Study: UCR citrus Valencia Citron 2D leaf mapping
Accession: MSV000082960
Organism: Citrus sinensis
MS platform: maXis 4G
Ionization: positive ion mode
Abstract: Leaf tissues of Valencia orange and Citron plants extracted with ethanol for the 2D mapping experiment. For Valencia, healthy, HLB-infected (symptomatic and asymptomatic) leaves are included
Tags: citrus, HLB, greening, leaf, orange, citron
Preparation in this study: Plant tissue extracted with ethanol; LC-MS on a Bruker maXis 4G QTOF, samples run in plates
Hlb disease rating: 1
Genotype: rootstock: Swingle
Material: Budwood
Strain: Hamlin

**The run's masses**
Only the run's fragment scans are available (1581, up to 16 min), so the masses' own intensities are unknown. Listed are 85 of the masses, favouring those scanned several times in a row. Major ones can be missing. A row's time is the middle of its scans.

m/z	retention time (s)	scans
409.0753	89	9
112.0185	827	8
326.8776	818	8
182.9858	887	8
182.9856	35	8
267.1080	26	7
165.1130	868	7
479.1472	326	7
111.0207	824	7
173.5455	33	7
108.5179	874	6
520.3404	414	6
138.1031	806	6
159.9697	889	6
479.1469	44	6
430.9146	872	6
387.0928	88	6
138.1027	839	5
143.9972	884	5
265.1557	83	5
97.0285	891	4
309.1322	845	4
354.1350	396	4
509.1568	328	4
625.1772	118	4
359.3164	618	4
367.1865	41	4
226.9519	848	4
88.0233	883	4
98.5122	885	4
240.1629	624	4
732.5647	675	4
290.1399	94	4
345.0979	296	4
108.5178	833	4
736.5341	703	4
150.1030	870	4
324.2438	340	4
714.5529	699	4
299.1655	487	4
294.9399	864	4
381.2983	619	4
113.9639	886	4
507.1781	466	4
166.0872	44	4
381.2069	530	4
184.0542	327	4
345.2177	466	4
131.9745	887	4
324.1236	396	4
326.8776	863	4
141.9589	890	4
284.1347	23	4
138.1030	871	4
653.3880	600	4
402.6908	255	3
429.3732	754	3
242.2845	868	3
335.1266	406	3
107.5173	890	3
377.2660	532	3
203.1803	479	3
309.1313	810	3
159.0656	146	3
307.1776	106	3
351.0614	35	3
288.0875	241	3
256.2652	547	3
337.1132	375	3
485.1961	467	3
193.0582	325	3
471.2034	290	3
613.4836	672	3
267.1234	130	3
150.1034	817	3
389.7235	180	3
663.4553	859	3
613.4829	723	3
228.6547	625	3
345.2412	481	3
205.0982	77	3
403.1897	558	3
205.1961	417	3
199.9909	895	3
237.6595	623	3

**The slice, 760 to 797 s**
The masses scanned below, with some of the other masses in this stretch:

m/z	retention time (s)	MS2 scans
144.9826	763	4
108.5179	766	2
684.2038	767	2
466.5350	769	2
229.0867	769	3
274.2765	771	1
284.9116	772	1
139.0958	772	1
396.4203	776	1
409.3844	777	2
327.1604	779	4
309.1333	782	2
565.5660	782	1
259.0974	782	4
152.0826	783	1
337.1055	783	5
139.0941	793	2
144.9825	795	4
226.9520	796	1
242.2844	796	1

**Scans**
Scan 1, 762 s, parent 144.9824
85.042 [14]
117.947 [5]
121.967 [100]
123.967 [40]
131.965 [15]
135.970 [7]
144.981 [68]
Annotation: Likely inorganic or metal-containing ion. Estimated probability 0.80.

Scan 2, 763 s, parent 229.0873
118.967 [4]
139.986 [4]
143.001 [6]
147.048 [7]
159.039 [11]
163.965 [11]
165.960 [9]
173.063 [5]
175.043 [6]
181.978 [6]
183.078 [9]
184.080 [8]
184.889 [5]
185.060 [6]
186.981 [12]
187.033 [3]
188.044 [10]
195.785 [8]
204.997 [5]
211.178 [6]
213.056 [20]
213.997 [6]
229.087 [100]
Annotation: Composition C14H13O3+; not identified further. This scan alone may not settle the call.

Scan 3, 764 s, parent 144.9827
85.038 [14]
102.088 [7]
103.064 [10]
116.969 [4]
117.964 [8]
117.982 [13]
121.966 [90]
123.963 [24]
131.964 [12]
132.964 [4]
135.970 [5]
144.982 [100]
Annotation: Likely inorganic or metal-containing ion. Estimated probability 0.80.

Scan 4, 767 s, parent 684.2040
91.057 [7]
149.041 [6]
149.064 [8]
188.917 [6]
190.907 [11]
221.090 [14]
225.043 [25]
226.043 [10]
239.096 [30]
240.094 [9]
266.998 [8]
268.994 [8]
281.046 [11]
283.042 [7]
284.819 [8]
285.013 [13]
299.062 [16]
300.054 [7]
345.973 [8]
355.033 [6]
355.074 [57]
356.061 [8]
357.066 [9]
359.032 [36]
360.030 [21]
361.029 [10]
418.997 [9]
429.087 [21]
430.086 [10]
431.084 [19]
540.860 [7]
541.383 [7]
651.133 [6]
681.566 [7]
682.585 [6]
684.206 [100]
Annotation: Likely siloxane background ion. This scan alone may not settle the call. Estimated probability 0.93.

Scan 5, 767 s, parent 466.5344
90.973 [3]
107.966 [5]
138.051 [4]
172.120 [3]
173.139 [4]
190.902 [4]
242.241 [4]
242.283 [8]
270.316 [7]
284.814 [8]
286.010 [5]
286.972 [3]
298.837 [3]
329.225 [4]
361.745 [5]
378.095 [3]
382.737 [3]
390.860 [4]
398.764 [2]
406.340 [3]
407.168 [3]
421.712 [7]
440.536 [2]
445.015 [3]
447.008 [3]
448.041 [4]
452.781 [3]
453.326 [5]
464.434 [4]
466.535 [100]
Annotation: Best ion formula, uncertain: C32H68N+.

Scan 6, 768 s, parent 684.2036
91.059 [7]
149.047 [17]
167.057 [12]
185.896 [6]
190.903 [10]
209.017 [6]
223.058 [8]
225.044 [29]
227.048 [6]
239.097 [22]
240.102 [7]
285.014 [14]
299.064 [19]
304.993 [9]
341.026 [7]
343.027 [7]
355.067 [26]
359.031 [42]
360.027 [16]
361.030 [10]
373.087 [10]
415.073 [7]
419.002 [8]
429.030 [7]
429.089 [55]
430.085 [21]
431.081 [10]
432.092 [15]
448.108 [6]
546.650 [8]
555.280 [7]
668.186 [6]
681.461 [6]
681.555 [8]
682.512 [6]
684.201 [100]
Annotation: Likely siloxane background ion. This scan alone may not settle the call. Estimated probability 0.93.

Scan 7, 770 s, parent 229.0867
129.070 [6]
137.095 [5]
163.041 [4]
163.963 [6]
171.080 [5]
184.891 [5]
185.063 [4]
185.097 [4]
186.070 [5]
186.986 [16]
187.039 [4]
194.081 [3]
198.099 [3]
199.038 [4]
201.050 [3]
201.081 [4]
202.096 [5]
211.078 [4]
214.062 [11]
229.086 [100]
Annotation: C14H13O3+; most likely C14H12O3 as [M+H]+. No structure assigned.

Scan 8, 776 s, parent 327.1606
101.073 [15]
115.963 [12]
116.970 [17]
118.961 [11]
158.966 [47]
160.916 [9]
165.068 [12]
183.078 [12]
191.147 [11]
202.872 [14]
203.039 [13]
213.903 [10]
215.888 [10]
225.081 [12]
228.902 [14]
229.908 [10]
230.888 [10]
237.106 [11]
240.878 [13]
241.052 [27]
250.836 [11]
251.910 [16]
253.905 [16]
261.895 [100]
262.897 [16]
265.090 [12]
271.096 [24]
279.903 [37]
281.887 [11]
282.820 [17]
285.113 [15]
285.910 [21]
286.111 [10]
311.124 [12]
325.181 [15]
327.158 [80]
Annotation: Best ion formula, uncertain: C20H23O4+. This scan alone may not settle the call. Some main peaks are unassigned, so the spectrum may be mixed.

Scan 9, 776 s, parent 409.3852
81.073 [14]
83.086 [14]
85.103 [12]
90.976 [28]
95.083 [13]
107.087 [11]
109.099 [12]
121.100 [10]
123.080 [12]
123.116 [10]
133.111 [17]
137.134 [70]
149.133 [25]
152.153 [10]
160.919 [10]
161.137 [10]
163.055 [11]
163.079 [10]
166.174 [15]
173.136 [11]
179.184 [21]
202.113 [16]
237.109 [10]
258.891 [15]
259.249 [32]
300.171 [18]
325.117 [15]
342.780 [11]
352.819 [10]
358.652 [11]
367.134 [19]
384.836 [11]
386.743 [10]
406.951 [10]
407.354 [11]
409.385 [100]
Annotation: Composition C30H49+; not identified further. This scan alone may not settle the call. Some main peaks are unassigned, so the spectrum may be mixed.

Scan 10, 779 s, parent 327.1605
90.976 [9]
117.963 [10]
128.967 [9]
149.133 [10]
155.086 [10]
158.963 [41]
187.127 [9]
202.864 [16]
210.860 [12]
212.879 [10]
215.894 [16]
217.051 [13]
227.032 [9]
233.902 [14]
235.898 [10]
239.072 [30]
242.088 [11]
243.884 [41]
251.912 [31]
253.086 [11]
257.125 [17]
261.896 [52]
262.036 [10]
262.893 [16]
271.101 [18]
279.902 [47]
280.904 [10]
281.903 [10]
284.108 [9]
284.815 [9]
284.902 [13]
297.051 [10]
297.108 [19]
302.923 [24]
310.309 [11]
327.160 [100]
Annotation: Best ion formula, uncertain: C20H23O4+. This scan alone may not settle the call. Some main peaks are unassigned, so the spectrum may be mixed.

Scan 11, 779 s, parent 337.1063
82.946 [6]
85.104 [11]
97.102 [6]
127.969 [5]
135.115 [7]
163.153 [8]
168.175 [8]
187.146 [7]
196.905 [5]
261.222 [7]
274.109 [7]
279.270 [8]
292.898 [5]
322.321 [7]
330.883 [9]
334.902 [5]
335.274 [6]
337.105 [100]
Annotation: Best ion formula, uncertain: C18H18NaO5+. This spectrum alone may not be enough to confirm it.

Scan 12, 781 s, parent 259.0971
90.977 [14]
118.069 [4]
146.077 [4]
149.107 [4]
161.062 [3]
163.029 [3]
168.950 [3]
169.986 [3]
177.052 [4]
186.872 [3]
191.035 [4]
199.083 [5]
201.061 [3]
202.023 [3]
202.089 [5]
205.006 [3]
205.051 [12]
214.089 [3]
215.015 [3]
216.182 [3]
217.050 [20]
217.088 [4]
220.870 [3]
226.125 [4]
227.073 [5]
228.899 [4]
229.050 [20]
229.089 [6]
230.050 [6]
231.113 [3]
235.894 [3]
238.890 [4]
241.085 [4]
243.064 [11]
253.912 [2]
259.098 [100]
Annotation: Composition C15H15O4+; not identified further.

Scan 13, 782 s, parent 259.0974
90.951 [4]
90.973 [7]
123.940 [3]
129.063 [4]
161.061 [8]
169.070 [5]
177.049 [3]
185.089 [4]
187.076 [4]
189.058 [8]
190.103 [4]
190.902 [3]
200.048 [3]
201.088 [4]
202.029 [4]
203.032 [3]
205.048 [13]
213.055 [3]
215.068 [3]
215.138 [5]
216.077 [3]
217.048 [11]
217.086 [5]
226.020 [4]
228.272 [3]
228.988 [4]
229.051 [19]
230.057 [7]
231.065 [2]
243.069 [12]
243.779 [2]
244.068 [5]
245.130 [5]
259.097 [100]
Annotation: C15H15O4+; most likely C15H14O4 as [M+H]+. No structure assigned.

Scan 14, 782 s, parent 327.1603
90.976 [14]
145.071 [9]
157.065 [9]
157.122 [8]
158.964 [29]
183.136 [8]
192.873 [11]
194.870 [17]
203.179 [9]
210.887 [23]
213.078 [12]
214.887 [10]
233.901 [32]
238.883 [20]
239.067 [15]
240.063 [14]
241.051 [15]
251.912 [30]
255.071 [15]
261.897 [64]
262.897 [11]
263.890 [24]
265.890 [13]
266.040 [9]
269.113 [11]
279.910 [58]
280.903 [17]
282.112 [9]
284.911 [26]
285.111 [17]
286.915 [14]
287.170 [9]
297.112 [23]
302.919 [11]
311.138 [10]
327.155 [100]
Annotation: Best ion formula, uncertain: C20H23O4+. This scan alone may not settle the call. Some main peaks are unassigned, so the spectrum may be mixed.

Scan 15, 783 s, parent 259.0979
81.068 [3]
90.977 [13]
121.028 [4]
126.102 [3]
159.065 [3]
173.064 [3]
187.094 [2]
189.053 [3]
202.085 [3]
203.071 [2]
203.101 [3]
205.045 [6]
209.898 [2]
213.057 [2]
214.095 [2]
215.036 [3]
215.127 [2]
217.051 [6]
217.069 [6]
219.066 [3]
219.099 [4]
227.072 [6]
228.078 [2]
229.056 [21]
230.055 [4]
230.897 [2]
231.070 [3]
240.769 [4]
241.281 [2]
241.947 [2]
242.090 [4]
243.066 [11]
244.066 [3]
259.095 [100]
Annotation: Composition C15H15O4+; not identified further. This scan alone may not settle the call.

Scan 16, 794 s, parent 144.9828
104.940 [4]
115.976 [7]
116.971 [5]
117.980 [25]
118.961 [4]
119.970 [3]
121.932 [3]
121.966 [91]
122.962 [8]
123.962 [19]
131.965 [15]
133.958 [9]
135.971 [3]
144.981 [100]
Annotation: Likely inorganic or metal-containing ion. Estimated probability 0.80.

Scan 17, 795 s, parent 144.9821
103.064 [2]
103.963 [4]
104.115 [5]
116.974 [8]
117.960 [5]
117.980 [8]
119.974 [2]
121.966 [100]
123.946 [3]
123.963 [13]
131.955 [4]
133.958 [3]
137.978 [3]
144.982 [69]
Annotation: Likely inorganic or metal-containing ion. Estimated probability 0.80.

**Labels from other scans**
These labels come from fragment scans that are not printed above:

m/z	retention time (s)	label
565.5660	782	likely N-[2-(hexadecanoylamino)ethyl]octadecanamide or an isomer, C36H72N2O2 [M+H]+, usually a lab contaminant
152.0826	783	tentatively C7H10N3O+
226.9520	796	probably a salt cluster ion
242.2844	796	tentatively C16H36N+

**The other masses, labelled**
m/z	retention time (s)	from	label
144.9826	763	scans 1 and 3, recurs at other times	probably an inorganic or metal-containing ion (perhaps background, or a peak's tail)
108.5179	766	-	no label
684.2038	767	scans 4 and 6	probably a siloxane background ion
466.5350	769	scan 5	tentatively C32H68N+
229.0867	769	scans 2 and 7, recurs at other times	probably C14H12O3 [M+H]+ (perhaps background, or a peak's tail)
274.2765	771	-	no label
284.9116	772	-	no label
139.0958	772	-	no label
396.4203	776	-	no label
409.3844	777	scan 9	probably C30H49+ (the spectrum may be mixed)
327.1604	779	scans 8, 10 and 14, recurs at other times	tentatively C20H23O4+ (the spectrum may be mixed) (perhaps background, or a peak's tail)
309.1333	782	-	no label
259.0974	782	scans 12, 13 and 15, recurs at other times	probably C15H14O4 [M+H]+ (perhaps background, or a peak's tail)
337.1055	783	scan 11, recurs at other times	tentatively C18H18NaO5+ (perhaps background, or a peak's tail)
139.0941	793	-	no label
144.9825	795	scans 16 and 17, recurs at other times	probably an inorganic or metal-containing ion (perhaps background, or a peak's tail)